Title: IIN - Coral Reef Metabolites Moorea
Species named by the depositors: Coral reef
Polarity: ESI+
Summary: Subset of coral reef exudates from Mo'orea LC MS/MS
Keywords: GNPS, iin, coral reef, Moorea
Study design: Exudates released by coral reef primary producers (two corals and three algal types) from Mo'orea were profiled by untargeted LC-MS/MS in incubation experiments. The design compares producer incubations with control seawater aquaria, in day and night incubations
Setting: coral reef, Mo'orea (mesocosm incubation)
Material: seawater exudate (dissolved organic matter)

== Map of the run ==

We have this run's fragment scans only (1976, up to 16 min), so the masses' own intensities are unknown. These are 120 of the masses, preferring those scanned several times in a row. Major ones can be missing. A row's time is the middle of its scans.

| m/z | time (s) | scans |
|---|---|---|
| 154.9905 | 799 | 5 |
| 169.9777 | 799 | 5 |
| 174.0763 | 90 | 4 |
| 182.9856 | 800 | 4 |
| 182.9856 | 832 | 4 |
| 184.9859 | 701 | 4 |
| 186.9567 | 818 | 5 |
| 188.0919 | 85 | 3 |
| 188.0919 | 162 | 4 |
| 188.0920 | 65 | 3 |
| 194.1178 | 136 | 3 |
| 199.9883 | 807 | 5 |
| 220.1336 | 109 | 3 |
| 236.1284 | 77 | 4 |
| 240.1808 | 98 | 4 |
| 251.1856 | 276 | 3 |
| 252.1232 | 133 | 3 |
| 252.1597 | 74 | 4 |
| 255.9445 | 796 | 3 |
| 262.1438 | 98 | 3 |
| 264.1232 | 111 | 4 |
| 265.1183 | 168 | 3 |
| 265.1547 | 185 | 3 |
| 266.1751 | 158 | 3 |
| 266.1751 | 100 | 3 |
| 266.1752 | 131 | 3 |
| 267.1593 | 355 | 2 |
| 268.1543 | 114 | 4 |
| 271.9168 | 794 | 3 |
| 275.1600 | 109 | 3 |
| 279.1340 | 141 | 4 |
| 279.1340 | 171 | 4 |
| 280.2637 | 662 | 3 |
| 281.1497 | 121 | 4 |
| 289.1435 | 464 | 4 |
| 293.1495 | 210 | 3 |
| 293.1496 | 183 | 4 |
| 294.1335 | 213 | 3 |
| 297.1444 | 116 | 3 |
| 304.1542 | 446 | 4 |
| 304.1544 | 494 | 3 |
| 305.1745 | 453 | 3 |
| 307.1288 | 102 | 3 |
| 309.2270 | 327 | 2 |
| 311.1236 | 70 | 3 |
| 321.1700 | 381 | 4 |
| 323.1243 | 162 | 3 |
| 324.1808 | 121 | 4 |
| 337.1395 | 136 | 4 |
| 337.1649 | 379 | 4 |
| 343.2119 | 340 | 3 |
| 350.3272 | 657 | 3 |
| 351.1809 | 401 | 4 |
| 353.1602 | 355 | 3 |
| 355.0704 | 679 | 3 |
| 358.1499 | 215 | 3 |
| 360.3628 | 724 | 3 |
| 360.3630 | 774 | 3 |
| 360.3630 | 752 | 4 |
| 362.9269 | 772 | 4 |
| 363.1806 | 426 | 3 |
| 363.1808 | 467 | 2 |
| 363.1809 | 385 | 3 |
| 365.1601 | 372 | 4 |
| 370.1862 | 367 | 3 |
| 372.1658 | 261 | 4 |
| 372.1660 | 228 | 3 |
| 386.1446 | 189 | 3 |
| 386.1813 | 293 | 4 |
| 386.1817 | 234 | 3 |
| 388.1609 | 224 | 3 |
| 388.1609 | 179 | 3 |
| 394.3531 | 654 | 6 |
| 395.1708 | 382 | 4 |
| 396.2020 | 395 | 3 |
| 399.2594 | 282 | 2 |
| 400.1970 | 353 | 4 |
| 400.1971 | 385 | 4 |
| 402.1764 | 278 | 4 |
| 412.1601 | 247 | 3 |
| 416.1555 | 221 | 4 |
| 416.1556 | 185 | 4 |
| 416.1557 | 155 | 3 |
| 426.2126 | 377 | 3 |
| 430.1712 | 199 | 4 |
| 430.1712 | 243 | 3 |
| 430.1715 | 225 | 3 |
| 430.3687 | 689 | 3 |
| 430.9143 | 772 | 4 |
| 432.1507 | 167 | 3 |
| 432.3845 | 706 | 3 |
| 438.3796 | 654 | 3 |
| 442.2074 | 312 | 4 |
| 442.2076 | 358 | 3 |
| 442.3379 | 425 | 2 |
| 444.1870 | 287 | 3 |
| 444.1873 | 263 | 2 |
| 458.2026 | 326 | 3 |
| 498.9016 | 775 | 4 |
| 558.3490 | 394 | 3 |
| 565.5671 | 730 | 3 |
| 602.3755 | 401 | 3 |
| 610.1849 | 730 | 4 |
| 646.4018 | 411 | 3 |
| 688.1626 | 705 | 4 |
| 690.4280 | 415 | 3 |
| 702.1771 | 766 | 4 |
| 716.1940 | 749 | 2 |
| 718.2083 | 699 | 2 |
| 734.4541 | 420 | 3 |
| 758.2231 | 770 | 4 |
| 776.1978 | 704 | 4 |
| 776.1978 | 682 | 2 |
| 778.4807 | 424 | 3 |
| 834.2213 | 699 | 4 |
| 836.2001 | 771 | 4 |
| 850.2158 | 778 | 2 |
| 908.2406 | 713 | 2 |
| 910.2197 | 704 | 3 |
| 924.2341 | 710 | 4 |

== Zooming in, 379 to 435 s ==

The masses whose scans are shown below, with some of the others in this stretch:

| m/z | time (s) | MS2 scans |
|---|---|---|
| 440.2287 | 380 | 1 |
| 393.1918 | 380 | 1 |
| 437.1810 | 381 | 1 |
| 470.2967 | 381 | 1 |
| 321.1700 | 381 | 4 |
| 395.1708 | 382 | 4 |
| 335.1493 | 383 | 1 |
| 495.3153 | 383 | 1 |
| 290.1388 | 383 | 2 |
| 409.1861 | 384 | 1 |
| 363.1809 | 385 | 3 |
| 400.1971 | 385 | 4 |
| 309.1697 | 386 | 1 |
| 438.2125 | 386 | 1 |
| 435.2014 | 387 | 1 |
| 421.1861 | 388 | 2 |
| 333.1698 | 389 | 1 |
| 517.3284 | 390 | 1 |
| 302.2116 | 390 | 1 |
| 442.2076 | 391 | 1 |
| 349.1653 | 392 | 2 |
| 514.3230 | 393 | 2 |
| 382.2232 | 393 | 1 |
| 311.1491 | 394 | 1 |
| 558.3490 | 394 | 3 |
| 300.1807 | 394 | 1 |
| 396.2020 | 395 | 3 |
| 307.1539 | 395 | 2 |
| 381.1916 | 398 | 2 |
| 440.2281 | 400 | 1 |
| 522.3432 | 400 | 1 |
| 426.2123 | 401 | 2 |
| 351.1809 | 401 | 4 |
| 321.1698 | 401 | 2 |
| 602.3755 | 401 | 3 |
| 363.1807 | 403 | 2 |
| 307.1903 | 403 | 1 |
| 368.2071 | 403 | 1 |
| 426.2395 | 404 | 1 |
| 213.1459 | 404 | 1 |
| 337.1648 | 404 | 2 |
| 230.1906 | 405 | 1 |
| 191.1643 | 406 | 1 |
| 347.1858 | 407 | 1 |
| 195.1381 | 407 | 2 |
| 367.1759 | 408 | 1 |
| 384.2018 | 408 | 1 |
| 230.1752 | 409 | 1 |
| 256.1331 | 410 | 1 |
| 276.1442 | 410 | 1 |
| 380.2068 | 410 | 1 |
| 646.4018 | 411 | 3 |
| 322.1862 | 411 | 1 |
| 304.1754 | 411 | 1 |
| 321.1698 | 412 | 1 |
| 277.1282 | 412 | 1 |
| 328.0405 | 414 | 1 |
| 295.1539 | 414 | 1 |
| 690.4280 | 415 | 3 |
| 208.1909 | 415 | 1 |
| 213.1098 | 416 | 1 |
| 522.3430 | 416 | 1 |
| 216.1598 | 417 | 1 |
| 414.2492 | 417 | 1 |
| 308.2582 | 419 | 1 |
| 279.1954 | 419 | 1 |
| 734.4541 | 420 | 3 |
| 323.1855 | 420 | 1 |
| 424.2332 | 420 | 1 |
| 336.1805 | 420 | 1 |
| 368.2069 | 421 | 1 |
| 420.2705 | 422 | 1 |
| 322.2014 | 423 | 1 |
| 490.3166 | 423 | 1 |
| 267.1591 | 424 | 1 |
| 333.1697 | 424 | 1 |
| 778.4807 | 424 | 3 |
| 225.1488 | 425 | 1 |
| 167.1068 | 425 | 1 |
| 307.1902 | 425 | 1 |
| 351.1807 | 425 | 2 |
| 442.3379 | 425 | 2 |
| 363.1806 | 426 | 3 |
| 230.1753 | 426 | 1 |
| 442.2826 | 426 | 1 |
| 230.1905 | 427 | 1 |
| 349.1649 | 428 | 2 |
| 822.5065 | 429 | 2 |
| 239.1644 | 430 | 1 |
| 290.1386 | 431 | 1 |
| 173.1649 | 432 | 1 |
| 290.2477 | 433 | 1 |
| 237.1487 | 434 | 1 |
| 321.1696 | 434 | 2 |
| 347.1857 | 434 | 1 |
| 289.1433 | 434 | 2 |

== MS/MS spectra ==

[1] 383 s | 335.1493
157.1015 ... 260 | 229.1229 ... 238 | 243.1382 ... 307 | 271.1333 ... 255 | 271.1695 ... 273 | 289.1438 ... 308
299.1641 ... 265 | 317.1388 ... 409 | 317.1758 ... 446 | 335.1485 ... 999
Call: C18H23O6+; most likely C18H22O6 as [M+H]+. No structure assigned.
Peaks: 335.1485: C18H23O6+ (precursor); 317.1388: C18H21O5+ loss of H2O; 289.1438: C17H21O4+ loss of CH2O2; 271.1333: C17H19O3+ loss of CH2O2 + H2O; 243.1382: C16H19O2+ loss of C2H4O4; 229.1229: C15H17O2+ loss of C3H6O4; 157.1015: C12H13+ loss of C6H10O6

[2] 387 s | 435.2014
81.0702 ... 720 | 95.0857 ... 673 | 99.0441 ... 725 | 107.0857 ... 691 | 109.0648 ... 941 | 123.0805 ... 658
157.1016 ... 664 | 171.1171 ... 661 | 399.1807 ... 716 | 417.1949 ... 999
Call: Best ion formula, uncertain: C23H31O8+.
Peaks: 399.1807: C23H27O6+ loss of 2 H2O; 171.1171: C13H15+; 157.1016: C12H13+; 123.0805: C8H11O+; 109.0648: C7H9O+; 107.0857: C8H11+; 99.0441: C5H7O2+; 95.0857: C7H11+; 81.0702: C6H9+

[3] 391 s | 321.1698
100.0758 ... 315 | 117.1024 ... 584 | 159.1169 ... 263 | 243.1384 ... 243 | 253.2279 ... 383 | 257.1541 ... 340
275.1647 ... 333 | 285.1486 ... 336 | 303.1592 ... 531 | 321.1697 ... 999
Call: C18H25O5+; most likely C18H24O5 as [M+H]+. No structure assigned.
Peaks: 321.1697: C18H25O5+ (precursor); 303.1592: C18H23O4+ loss of H2O; 285.1486: C18H21O3+ loss of 2 H2O; 275.1647: C17H23O3+ loss of CH2O2; 257.1541: C17H21O2+ loss of CH2O2 + H2O; 243.1384: C16H19O2+ loss of C2H6O3; 159.1169: C12H15+ loss of C6H10O5

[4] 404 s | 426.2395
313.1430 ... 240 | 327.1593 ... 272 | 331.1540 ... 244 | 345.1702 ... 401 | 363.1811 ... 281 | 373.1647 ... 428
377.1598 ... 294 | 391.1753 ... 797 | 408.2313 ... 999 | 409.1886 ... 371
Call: No confident match or formula.

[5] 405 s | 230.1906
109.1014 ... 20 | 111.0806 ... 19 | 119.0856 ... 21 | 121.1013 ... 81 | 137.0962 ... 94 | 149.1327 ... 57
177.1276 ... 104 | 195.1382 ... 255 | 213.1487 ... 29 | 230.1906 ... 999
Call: Fragments with one fitting formula: 149.1327 C11H17+, 121.1013 C9H13+, 119.0856 C9H11+, 109.1014 C8H13+.

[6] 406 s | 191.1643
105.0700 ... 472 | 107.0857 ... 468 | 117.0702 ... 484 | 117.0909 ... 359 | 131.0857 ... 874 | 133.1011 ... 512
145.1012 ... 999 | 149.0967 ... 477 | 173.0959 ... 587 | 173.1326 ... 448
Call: C10H23O3+; most likely C10H22O3 as [M+H]+. No structure assigned. Much of the strong signal is not assigned to this ion.

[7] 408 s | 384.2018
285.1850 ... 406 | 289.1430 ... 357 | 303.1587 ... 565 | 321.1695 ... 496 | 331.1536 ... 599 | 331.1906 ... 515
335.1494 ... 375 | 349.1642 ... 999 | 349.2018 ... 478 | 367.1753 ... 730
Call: C19H30NO7+; most likely C19H26O7 as [M+NH4]+. No structure assigned.
Peaks: 367.1753: C19H27O7+ loss of NH3; 349.1642: C19H25O6+ loss of H2O + NH3; 335.1494: C18H23O6+; 331.1536: C19H23O5+ loss of 2 H2O + NH3; 321.1695: C18H25O5+ loss of CH5NO2; 303.1587: C18H23O4+; 289.1430: C17H21O4+

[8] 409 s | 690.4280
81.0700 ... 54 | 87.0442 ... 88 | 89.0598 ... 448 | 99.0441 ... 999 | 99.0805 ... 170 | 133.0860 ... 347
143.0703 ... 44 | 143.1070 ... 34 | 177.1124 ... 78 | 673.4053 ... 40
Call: C31H64NO15+; most likely C31H60O15 as [M+NH4]+. No structure assigned. Class: Organooxygen compounds.
Peaks: 177.1124: C8H17O4+; 143.0703: C7H11O3+; 133.0860: C6H13O3+; 99.0805: C6H11O+; 99.0441: C5H7O2+; 89.0598: C4H9O2+; 87.0442: C4H7O2+; 81.0700: C6H9+
Possible structures for C31H60O15 [M+NH4]+ (probability): C#CCOCCOCCOCCOCCOCCOCCOCCOCCOCCOCCOCCOCCOCCOCCO (0.19); C=CC(=O)OCCOCCOCCOCCOCCOCCOCCOCCOCCOCCOCCOCCOCCOCC (0.06); not listed (0.75)

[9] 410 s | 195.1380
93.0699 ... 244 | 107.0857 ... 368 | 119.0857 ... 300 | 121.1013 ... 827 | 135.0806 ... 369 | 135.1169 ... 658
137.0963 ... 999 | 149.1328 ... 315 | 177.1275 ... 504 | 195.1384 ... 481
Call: Ion formula C12H19O2+; adduct and structure open.
Peaks: 195.1384: C12H19O2+ (precursor); 177.1275: C12H17O+ loss of H2O; 149.1328: C11H17+ loss of CH2O2; 137.0963: C9H13O+ loss of C3H6O; 135.1169: C10H15+ loss of C2H4O2; 135.0806: C9H11O+ loss of C3H8O; 121.1013: C9H13+ loss of C3H6O2; 119.0857: C9H11+ loss of C3H8O2; 107.0857: C8H11+ loss of C4H8O2; 93.0699: C7H9+ loss of C5H10O2

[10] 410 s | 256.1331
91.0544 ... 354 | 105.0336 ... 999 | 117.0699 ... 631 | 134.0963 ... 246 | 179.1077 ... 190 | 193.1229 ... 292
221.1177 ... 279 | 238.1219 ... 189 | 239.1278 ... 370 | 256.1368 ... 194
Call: Tentatively N-Benzoyl-L-phenylalaninol, O=C(NC(CO)Cc1ccccc1)c1ccccc1 or a related isomer (C16H17NO2, [M+H]+). Class: Benzene and substituted derivatives.
Peaks: 238.1219: C16H16NO+ loss of H2O; 179.1077: C11H15O2+ loss of C5H3N; 134.0963: C9H12N+ loss of C7H6O2; 117.0699: C9H9+ loss of C7H9NO2; 105.0336: C7H5O+ loss of C9H13NO; 91.0544: C7H7+ loss of C9H11NO2
Possible structures for C16H17NO2 [M+H]+ (probability): N-Benzoyl-L-phenylalaninol, O=C(NC(CO)Cc1ccccc1)c1ccccc1 (0.21); not listed (0.79)

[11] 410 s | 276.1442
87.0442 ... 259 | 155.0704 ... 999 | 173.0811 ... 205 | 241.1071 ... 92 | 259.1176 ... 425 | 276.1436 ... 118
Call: Ion formula C12H22NO6+; adduct and structure open.
Peaks: 276.1436: C12H22NO6+ (precursor); 259.1176: C12H19O6+ loss of NH3; 241.1071: C12H17O5+ loss of H2O + NH3; 173.0811: C8H13O4+ loss of C4H9NO2; 155.0704: C8H11O3+ loss of C4H11NO3; 87.0442: C4H7O2+ loss of C8H15NO4

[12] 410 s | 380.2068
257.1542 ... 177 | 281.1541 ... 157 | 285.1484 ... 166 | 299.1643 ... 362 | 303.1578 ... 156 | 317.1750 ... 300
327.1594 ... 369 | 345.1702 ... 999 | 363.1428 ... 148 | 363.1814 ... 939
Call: C20H30NO6+; most likely C20H26O6 as [M+NH4]+. No structure assigned.
Peaks: 363.1814: C20H27O6+ loss of NH3; 345.1702: C20H25O5+ loss of H2O + NH3; 327.1594: C20H23O4+ loss of 2 H2O + NH3; 317.1750: C19H25O4+ loss of CH5NO2; 299.1643: C19H23O3+; 285.1484: C18H21O3+; 281.1541: C19H21O2+; 257.1542: C17H21O2+ loss of C3H9NO4

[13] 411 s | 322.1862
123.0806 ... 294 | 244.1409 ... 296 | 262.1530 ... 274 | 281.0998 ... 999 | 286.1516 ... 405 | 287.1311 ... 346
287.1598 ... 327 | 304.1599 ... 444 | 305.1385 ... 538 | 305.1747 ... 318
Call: Best ion formula, uncertain: C14H28NO7+. This ion alone may not settle the call. Much of the strong signal is not assigned to this ion.

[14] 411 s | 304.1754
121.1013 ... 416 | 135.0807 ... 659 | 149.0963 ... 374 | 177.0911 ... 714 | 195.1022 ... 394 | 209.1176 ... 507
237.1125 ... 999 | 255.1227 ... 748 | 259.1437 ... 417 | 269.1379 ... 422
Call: C14H26NO6+; most likely C14H22O6 as [M+NH4]+. No structure assigned.
Peaks: 269.1379: C14H21O5+ loss of H2O + NH3; 255.1227: C13H19O5+; 237.1125: C13H17O4+; 209.1176: C12H17O3+; 195.1022: C11H15O3+; 177.0911: C11H13O2+; 149.0963: C10H13O+; 135.0807: C9H11O+; 121.1013: C9H13+ loss of C5H13NO6

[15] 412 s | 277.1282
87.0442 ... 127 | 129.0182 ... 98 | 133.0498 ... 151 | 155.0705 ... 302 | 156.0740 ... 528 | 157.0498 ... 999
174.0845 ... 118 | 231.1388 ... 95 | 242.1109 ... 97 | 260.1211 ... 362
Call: Tentatively Triethyl citrate, CCOC(=O)CC(O)(CC(=O)OCC)C(=O)OCC or a related isomer (C12H20O7, [M+H]+).
Peaks: 157.0498: C7H9O4+ loss of C5H12O3; 155.0705: C8H11O3+ loss of C4H10O4; 133.0498: C5H9O4+ loss of C7H12O3; 129.0182: C5H5O4+ loss of C7H16O3; 87.0442: C4H7O2+ loss of C8H14O5
Possible structures for C12H20O7 [M+H]+ (probability): Triethyl citrate, CCOC(=O)CC(O)(CC(=O)OCC)C(=O)OCC (0.19); not listed (0.81)

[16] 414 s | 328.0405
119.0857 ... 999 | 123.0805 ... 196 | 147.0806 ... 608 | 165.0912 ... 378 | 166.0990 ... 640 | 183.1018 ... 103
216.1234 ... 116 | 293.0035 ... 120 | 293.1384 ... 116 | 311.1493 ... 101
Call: Mass differences fit H2O + NH3 to 293.0035. Fragments with one fitting formula: 123.0805 C8H11O+, 119.0857 C9H11+.

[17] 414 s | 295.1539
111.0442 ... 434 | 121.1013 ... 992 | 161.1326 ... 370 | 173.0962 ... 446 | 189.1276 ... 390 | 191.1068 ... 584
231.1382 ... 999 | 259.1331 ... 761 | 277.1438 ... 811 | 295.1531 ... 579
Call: C16H23O5+; most likely C16H22O5 as [M+H]+. No structure assigned.
Peaks: 295.1531: C16H23O5+ (precursor); 277.1438: C16H21O4+ loss of H2O; 259.1331: C16H19O3+ loss of 2 H2O; 231.1382: C15H19O2+ loss of CH2O2 + H2O; 191.1068: C12H15O2+ loss of C4H8O3; 189.1276: C13H17O+ loss of C3H6O4; 173.0962: C12H13O+ loss of C4H10O4; 161.1326: C12H17+ loss of C4H6O5; 121.1013: C9H13+ loss of C7H10O5; 111.0442: C6H7O2+ loss of C10H16O3

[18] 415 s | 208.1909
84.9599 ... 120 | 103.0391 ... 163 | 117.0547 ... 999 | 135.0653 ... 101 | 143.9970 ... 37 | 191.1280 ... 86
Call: Best ion formula, uncertain: C10H26NO3+. This scan alone may not settle the call. Much of the strong signal is not assigned to this ion.

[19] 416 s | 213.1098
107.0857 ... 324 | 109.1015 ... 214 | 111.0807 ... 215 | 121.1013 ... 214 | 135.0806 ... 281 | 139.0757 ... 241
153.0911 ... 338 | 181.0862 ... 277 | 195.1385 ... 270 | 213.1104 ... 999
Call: Best ion formula, uncertain: C9H18NaO4+.
Peaks: 213.1104: C9H18NaO4+ (precursor); 153.0911: C9H13O2+; 139.0757: C8H11O2+; 135.0806: C9H11O+; 121.1013: C9H13+; 111.0807: C7H11O+; 109.1015: C8H13+; 107.0857: C8H11+

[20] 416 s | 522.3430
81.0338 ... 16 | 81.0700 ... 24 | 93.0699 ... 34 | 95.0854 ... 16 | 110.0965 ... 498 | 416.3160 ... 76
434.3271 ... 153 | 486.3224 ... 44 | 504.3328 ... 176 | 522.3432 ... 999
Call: Ion formula C29H48NO7+; adduct and structure open.
Peaks: 522.3432: C29H48NO7+ (precursor); 504.3328: C29H46NO6+ loss of H2O; 486.3224: C29H44NO5+ loss of 2 H2O; 434.3271: C26H44NO4+ loss of C3H4O3; 416.3160: C26H42NO3+ loss of C3H6O4; 110.0965: C7H12N+; 93.0699: C7H9+; 81.0700: C6H9+

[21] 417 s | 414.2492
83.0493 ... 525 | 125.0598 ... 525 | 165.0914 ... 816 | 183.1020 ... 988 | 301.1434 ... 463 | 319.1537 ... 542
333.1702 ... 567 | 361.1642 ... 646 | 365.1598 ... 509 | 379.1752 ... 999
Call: Ion formula C21H36NO7+; adduct and structure open.
Peaks: 333.1702: C19H25O5+; 319.1537: C18H23O5+; 301.1434: C18H21O4+; 183.1020: C10H15O3+; 165.0914: C10H13O2+; 125.0598: C7H9O2+; 83.0493: C5H7O+

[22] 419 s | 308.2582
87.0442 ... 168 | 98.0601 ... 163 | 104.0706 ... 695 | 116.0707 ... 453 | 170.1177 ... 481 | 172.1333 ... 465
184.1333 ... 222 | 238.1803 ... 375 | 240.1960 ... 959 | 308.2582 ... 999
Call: Ion formula C19H34NO2+; adduct and structure open.
Peaks: 308.2582: C19H34NO2+ (precursor); 240.1960: C14H26NO2+ loss of C5H8; 238.1803: C14H24NO2+ loss of C5H10; 184.1333: C10H18NO2+ loss of C9H16; 172.1333: C9H18NO2+ loss of C10H16; 170.1177: C9H16NO2+ loss of C10H18; 116.0707: C5H10NO2+ loss of C14H24; 104.0706: C4H10NO2+; 98.0601: C5H8NO+; 87.0442: C4H7O2+

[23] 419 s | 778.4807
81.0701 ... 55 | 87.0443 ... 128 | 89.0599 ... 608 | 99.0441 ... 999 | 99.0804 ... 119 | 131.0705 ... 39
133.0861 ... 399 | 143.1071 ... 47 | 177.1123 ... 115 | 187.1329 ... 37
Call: C35H72NO17+; most likely C35H68O17 as [M+NH4]+. No structure assigned.
Peaks: 177.1123: C8H17O4+; 143.1071: C8H15O2+; 133.0861: C6H13O3+; 99.0804: C6H11O+; 99.0441: C5H7O2+; 89.0599: C4H9O2+; 87.0443: C4H7O2+; 81.0701: C6H9+
Possible structures for C35H68O17 [M+NH4]+ (probability): C#CCOCCOCCOCCOCCOCCOCCOCCOCCOCCOCCOCCOCCOCCOCCOCCOCCO (0.16); not listed (0.84)

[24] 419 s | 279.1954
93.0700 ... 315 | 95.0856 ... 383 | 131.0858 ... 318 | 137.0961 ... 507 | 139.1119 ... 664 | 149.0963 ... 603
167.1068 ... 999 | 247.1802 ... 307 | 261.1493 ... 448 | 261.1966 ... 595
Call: Ion formula C17H27O3+; adduct and structure open.
Peaks: 167.1068: C10H15O2+ loss of C7H12O; 149.0963: C10H13O+ loss of C7H14O2; 139.1119: C9H15O+ loss of C8H12O2; 137.0961: C9H13O+ loss of C8H14O2; 131.0858: C10H11+ loss of C7H16O3; 95.0856: C7H11+ loss of C10H16O3; 93.0700: C7H9+ loss of C10H18O3

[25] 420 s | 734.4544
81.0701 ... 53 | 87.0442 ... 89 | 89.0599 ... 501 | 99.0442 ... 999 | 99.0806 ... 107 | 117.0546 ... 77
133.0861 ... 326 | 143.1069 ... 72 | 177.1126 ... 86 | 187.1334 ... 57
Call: C33H68NO16+; most likely C33H64O16 as [M+NH4]+. No structure assigned.
Peaks: 187.1334: C10H19O3+; 177.1126: C8H17O4+; 143.1069: C8H15O2+; 133.0861: C6H13O3+; 117.0546: C5H9O3+; 99.0806: C6H11O+; 99.0442: C5H7O2+; 89.0599: C4H9O2+; 87.0442: C4H7O2+; 81.0701: C6H9+

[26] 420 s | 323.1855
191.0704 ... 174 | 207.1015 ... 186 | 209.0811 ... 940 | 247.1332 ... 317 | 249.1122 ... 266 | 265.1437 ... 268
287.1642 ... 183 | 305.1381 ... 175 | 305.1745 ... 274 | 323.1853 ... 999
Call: Ion formula C18H27O5+; adduct and structure open.
Peaks: 323.1853: C18H27O5+ (precursor); 305.1745: C18H25O4+ loss of H2O; 287.1642: C18H23O3+ loss of 2 H2O; 265.1437: C15H21O4+ loss of C3H6O; 249.1122: C14H17O4+ loss of C4H10O; 247.1332: C15H19O3+ loss of C3H8O2; 209.0811: C11H13O4+ loss of C7H14O; 207.1015: C12H15O3+ loss of C6H12O2; 191.0704: C11H11O3+ loss of C7H16O2

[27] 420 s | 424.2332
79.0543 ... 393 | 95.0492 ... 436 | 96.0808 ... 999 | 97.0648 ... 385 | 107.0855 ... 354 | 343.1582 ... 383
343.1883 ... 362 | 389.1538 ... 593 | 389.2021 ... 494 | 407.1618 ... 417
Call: Ion formula C22H34NO7+; adduct and structure open.
Peaks: 107.0855: C8H11+; 97.0648: C6H9O+; 95.0492: C6H7O+; 79.0543: C6H7+

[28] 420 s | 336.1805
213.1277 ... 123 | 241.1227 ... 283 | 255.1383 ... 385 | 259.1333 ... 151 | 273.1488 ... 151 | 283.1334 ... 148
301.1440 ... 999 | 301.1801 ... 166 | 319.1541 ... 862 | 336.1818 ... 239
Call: Ion formula C18H26NO5+; adduct and structure open.
Peaks: 336.1818: C18H26NO5+ (precursor); 319.1541: C18H23O5+ loss of NH3; 301.1440: C18H21O4+ loss of H2O + NH3; 283.1334: C18H19O3+ loss of 2 H2O + NH3; 273.1488: C17H21O3+ loss of CH5NO2; 259.1333: C16H19O3+ loss of C2H7NO2; 255.1383: C17H19O2+; 241.1227: C16H17O2+; 213.1277: C15H17O+ loss of C3H9NO4

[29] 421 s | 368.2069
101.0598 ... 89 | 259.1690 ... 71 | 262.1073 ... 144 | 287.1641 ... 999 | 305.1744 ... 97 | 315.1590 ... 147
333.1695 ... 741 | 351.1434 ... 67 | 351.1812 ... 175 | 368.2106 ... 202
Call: C19H30NO6+; most likely C19H26O6 as [M+NH4]+. No structure assigned.
Peaks: 368.2106: C19H30NO6+ (precursor); 351.1812: C19H27O6+ loss of NH3; 333.1695: C19H25O5+ loss of H2O + NH3; 315.1590: C19H23O4+ loss of 2 H2O + NH3; 305.1744: C18H25O4+ loss of CH5NO2; 287.1641: C18H23O3+; 259.1690: C17H23O2+ loss of C2H7NO4; 101.0598: C5H9O2+

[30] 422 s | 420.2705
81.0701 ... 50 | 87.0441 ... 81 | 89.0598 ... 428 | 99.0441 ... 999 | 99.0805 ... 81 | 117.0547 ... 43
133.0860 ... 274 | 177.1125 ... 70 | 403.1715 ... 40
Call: Fragments with one fitting formula: 133.0860 C6H13O3+, 99.0805 C6H11O+, 99.0441 C5H7O2+, 89.0598 C4H9O2+, 87.0441 C4H7O2+, 81.0701 C6H9+. Formula candidates: C19H38N3O7+, score 0.33.

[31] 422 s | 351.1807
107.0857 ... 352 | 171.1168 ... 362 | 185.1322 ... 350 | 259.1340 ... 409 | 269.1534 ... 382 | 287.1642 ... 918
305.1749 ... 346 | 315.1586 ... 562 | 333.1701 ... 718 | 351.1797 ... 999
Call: Comes out with scan 29, and the two masses fit one molecule, C19H26O6, as [M+NH4]+ there and [M+H]+ here. The ion is then C19H27O6+.
Peaks: 351.1797: C19H27O6+ (precursor); 333.1701: C19H25O5+ loss of H2O; 315.1586: C19H23O4+ loss of 2 H2O; 305.1749: C18H25O4+ loss of CH2O2; 287.1642: C18H23O3+ loss of CH2O2 + H2O; 269.1534: C18H21O2+; 259.1340: C16H19O3+ loss of C3H8O3; 185.1322: C14H17+ loss of C5H10O6; 171.1168: C13H15+ loss of C6H12O6; 107.0857: C8H11+

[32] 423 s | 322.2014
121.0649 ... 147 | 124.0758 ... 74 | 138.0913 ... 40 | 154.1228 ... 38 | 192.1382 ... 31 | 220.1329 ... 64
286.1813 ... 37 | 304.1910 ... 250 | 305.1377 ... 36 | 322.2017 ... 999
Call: Ion formula C18H28NO4+; adduct and structure open.
Peaks: 322.2017: C18H28NO4+ (precursor); 304.1910: C18H26NO3+ loss of H2O; 286.1813: C18H24NO2+ loss of 2 H2O; 220.1329: C13H18NO2+ loss of C5H10O2; 192.1382: C12H18NO+ loss of C6H10O3; 154.1228: C9H16NO+ loss of C9H12O3; 138.0913: C8H12NO+ loss of C10H16O3; 124.0758: C7H10NO+ loss of C11H18O3; 121.0649: C8H9O+

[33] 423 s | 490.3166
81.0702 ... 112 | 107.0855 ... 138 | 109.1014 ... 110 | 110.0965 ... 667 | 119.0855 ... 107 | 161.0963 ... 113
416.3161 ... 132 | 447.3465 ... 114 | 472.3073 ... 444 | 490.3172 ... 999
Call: Best ion formula, uncertain: C28H44NO6+.
Peaks: 490.3172: C28H44NO6+ (precursor); 472.3073: C28H42NO5+ loss of H2O; 416.3161: C26H42NO3+ loss of C2H2O3; 161.0963: C11H13O+; 119.0855: C9H11+; 110.0965: C7H12N+; 109.1014: C8H13+; 107.0855: C8H11+; 81.0702: C6H9+

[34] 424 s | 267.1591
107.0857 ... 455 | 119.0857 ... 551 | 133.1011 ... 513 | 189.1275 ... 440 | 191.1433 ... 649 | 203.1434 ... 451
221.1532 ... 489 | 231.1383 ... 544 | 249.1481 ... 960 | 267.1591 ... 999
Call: Ion formula C15H23O4+; adduct and structure open.
Peaks: 267.1591: C15H23O4+ (precursor); 249.1481: C15H21O3+ loss of H2O; 231.1383: C15H19O2+ loss of 2 H2O; 221.1532: C14H21O2+ loss of CH2O2; 203.1434: C14H19O+ loss of CH2O2 + H2O; 191.1433: C13H19O+ loss of C2H4O3; 189.1275: C13H17O+ loss of C2H6O3; 133.1011: C10H13+ loss of C5H10O4; 119.0857: C9H11+ loss of C6H12O4; 107.0857: C8H11+ loss of C7H12O4
Possible structures (probability): Dihydroartemisinin, CC1CCC2C(C)C(O)OC3OC4(C)CCC1C32OO4 as [M+H-H2O]+ (0.16); CC1=COC2OC3(C)CCC4C(C)CCC1C24OO3 as [M+H]+ (0.15); CC1CCCC23OC2C2(O)OOC(C)(C)C2=CC13C as [M+H]+ (0.07); Deoxyartemisinin, CC1CCC2C(C)C(=O)OC3OC4(C)CCC1C32O4 as [M+H]+ (0.04); not listed (0.58)

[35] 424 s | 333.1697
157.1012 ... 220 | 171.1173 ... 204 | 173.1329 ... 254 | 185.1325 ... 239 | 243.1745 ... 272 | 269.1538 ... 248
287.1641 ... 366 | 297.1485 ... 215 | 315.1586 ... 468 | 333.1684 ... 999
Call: Appears at about the same time as scan 29, and the two masses fit one molecule, C19H26O6, as [M+NH4]+ there and [M+H-H2O]+ here. That would make the ion C19H25O5+.
Peaks: 333.1684: C19H25O5+ (precursor); 315.1586: C19H23O4+ loss of H2O; 297.1485: C19H21O3+ loss of 2 H2O; 287.1641: C18H23O3+ loss of CH2O2; 269.1538: C18H21O2+ loss of CH2O2 + H2O; 243.1745: C17H23O+ loss of C2H2O4; 185.1325: C14H17+ loss of C5H8O5; 173.1329: C13H17+ loss of C6H8O5; 171.1173: C13H15+ loss of C6H10O5; 157.1012: C12H13+ loss of C7H12O5

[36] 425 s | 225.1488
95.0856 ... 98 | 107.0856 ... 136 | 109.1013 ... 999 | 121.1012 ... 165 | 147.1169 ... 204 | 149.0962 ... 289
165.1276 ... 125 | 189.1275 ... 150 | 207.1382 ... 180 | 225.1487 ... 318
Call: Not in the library, but it fragments like 7-methylidene-10-oxo-4-propan-2-ylundec-5-enoic acid (C=C(C=CC(CCC(=O)O)C(C)C)CCC(C)=O) offset by -28.0313 = -C2H4. Ion C13H21O3+, neutral C13H20O3. The link is tentative.
Peaks: 225.1487: C13H21O3+ (precursor); 207.1382: C13H19O2+ loss of H2O; 189.1275: C13H17O+ loss of 2 H2O; 165.1276: C11H17O+ loss of C2H4O2; 149.0962: C10H13O+ loss of C3H8O2; 147.1169: C11H15+ loss of C2H6O3; 121.1012: C9H13+ loss of C4H8O3; 109.1013: C8H13+ loss of C5H8O3; 107.0856: C8H11+ loss of C5H10O3; 95.0856: C7H11+ loss of C6H10O3

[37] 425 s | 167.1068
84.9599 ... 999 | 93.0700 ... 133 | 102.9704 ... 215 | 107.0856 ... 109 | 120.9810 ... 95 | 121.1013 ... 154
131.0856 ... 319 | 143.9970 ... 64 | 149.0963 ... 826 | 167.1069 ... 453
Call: Ion formula C10H15O2+; adduct and structure open.
Peaks: 167.1069: C10H15O2+ (precursor); 149.0963: C10H13O+ loss of H2O; 131.0856: C10H11+ loss of 2 H2O; 121.1013: C9H13+ loss of CH2O2; 107.0856: C8H11+ loss of C2H4O2; 93.0700: C7H9+ loss of C3H6O2
Possible structures for C10H14O2 [M+H]+ (probability): 8-oxatricyclo[5.3.1.02,6]undecan-9-one, O=C1CC2CC(O1)C1CCCC21 (0.04); 3-oxatricyclo[6.2.1.02,7]undecan-4-one, O=C1CCC2C3CCC(C3)C2O1 (0.03); C=C(C)C1CC(=O)C2(C)OC2C1 (0.03); not listed (0.90)

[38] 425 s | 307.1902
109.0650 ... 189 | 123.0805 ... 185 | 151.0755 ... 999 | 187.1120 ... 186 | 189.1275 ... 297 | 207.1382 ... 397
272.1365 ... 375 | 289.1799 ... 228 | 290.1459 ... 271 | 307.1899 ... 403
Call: Ion formula C18H27O4+; adduct and structure open.
Peaks: 307.1899: C18H27O4+ (precursor); 289.1799: C18H25O3+ loss of H2O; 207.1382: C13H19O2+ loss of C5H8O2; 189.1275: C13H17O+ loss of C5H10O3; 187.1120: C13H15O+ loss of C5H12O3; 151.0755: C9H11O2+ loss of C9H16O2; 123.0805: C8H11O+ loss of C10H16O3; 109.0650: C7H9O+ loss of C11H18O3

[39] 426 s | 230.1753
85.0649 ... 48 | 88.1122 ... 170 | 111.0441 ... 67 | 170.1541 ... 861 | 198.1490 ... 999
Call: C12H24NO3+; most likely C12H23NO3 as [M+H]+. No structure assigned. Class: Fatty Acyls.
Peaks: 198.1490: C11H20NO2+ loss of CH4O; 170.1541: C10H20NO+ loss of C2H4O2; 111.0441: C6H7O2+; 88.1122: C5H14N+ loss of C7H10O3; 85.0649: C5H9O+ loss of C7H15NO2

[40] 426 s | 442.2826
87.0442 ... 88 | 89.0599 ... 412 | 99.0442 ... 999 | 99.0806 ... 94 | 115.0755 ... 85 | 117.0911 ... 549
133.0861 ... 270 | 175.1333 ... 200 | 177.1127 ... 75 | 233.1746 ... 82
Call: Fragments with one fitting formula: 133.0861 C6H13O3+, 117.0911 C6H13O2+, 115.0755 C6H11O2+, 99.0806 C6H11O+, 99.0442 C5H7O2+, 89.0599 C4H9O2+, 87.0442 C4H7O2+.

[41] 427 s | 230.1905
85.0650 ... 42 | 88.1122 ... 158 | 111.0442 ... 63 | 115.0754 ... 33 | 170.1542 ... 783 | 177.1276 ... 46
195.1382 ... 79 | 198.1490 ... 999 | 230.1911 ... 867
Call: Unassigned.

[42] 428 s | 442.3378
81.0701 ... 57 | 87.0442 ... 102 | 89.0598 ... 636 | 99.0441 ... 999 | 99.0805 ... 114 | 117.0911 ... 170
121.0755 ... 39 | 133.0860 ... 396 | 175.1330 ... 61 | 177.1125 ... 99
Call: Tentatively PPG (7), CC(O)COC(C)COC(C)COC(C)COC(C)COC(C)COC(C)CO or a related isomer (C21H44O8, [M+NH4]+).
Peaks: 177.1125: C8H17O4+; 175.1330: C9H19O3+; 133.0860: C6H13O3+; 117.0911: C6H13O2+; 99.0805: C6H11O+; 99.0441: C5H7O2+; 89.0598: C4H9O2+; 87.0442: C4H7O2+; 81.0701: C6H9+

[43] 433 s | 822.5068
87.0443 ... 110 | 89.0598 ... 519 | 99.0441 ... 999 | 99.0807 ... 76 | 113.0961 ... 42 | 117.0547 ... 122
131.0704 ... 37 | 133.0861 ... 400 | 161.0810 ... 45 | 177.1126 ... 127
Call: C37H76NO18+; most likely C37H72O18 as [M+NH4]+. No structure assigned.
Peaks: 177.1126: C8H17O4+; 161.0810: C7H13O4+; 133.0861: C6H13O3+; 117.0547: C5H9O3+; 113.0961: C7H13O+; 99.0807: C6H11O+; 99.0441: C5H7O2+; 89.0598: C4H9O2+; 87.0443: C4H7O2+

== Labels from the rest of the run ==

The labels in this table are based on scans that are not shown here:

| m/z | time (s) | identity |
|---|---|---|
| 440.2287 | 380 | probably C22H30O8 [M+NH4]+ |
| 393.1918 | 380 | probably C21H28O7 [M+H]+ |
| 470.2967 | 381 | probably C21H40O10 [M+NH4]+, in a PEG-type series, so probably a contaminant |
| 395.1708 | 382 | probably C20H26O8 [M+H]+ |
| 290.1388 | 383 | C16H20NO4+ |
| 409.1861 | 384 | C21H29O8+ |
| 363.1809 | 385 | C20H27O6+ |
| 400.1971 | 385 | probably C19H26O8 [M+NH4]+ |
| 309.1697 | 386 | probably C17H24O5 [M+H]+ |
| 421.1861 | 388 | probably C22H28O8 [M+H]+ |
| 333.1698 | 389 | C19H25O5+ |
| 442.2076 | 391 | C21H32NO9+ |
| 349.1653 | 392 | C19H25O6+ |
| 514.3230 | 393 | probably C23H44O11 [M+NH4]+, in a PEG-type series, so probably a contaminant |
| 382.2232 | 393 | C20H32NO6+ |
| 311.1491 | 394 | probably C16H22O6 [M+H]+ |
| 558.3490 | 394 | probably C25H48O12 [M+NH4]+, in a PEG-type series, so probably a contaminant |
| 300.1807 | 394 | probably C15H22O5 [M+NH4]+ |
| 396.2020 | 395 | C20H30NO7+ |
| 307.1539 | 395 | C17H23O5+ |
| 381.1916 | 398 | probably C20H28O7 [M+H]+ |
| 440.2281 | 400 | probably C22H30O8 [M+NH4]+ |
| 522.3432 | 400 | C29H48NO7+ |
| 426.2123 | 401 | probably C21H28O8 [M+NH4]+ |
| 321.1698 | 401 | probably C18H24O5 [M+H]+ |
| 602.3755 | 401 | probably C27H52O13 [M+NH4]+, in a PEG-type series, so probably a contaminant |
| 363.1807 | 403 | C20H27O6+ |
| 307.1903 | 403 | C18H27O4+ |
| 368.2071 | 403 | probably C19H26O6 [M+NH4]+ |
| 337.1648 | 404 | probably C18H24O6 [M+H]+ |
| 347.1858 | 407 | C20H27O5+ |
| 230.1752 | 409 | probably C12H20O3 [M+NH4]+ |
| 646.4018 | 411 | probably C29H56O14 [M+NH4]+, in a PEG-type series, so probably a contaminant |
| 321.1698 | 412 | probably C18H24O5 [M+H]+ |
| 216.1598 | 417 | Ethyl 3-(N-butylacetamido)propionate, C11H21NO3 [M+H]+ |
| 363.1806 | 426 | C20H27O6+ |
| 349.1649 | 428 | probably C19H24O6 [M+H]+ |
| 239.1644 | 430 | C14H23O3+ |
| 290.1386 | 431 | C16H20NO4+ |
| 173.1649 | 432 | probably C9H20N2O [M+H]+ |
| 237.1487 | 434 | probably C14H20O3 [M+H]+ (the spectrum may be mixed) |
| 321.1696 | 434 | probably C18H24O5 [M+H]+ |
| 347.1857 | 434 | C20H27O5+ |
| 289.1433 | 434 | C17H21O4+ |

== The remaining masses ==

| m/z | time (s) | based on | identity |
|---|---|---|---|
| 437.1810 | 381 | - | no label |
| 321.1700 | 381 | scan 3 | probably C18H24O5 [M+H]+ |
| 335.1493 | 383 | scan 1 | probably C18H22O6 [M+H]+ |
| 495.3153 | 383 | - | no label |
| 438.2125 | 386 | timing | probably [M+NH4]+ of the molecule that gives 421.1861 (C22H28O8) |
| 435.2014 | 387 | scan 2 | tentatively C23H31O8+ |
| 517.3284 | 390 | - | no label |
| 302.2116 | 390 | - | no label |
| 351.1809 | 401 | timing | probably [M+H]+ of the molecule that gives 368.2071 (C19H26O6) |
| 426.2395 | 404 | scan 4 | no label |
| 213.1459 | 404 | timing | probably [M+Na]+ of the molecule that gives 191.1643 (C10H22O3) |
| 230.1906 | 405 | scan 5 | no label |
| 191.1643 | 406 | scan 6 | probably C10H22O3 [M+H]+ (the spectrum may be mixed) |
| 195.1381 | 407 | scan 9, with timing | probably [M+H-H2O]+ of the molecule that gives 230.1752 (C12H20O3) |
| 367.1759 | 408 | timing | probably [M+H]+ of the molecule that gives 384.2018 (C19H26O7) |
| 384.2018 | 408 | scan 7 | probably C19H26O7 [M+NH4]+ |
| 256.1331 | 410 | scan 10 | tentatively N-Benzoyl-L-phenylalaninol or an isomer, C16H17NO2 [M+H]+ |
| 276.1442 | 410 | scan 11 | C12H22NO6+ |
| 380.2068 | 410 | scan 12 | probably C20H26O6 [M+NH4]+ |
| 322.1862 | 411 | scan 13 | tentatively C14H28NO7+ (the spectrum may be mixed) |
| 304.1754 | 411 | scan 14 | probably C14H22O6 [M+NH4]+ |
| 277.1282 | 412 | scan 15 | tentatively Triethyl citrate or an isomer, C12H20O7 [M+H]+, usually a lab contaminant |
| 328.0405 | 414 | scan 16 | no label |
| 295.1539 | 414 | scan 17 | probably C16H22O5 [M+H]+ |
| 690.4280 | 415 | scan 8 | probably C31H60O15 [M+NH4]+, in a PEG-type series, so probably a contaminant |
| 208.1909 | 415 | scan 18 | tentatively C10H26NO3+ (the spectrum may be mixed) |
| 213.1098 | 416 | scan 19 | tentatively C9H18NaO4+ |
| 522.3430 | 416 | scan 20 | C29H48NO7+ |
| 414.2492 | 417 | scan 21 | C21H36NO7+ |
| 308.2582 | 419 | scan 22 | C19H34NO2+ |
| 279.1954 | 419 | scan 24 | C17H27O3+ |
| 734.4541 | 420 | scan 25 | probably C33H64O16 [M+NH4]+, in a PEG-type series, so probably a contaminant |
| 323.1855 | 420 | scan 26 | C18H27O5+ |
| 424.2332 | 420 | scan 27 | C22H34NO7+ |
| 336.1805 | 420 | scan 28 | C18H26NO5+ |
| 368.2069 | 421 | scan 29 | probably C19H26O6 [M+NH4]+ |
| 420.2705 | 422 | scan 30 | no label |
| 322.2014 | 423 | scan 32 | C18H28NO4+ |
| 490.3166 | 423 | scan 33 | tentatively C28H44NO6+ |
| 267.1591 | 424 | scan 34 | C15H23O4+ |
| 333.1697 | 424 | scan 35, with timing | probably [M+H-H2O]+ of the molecule that gives 368.2069 (C19H26O6) |
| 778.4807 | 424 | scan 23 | probably C35H68O17 [M+NH4]+, in a PEG-type series, so probably a contaminant |
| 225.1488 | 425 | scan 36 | C13H21O3+ |
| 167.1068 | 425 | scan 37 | C10H15O2+ |
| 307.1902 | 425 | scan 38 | C18H27O4+ |
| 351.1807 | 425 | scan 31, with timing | probably [M+H]+ of the molecule that gives 368.2069 (C19H26O6) |
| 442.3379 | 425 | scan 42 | tentatively PPG (7) or an isomer, C21H44O8 [M+NH4]+, usually a lab contaminant |
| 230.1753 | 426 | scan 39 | probably C12H23NO3 [M+H]+ |
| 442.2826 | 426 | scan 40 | no label |
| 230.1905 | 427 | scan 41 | no label |
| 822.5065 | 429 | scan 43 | probably C37H72O18 [M+NH4]+, in a PEG-type series, so probably a contaminant |
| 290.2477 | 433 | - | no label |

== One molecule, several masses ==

- At 388 s, 2 masses probably come from one molecule, C22H28O8: 421.1861 [M+H]+ and 438.2125 [M+NH4]+.
- At 403 s, 2 masses probably come from one molecule, C19H26O6: 368.2071 [M+NH4]+ and 351.1809 [M+H]+.
- At 406 s, 2 masses probably come from one molecule, C10H22O3: 191.1643 [M+H]+ and 213.1459 [M+Na]+.
- At 408 s, 2 masses probably come from one molecule, C19H26O7: 384.2018 [M+NH4]+ and 367.1759 [M+H]+.
- At 409 s, 2 masses probably come from one molecule, C12H20O3: 230.1752 [M+NH4]+ and 195.1381 [M+H-H2O]+.
- At 421 s, 3 masses probably come from one molecule, C19H26O6: 368.2069 [M+NH4]+, 351.1807 [M+H]+ and 333.1697 [M+H-H2O]+.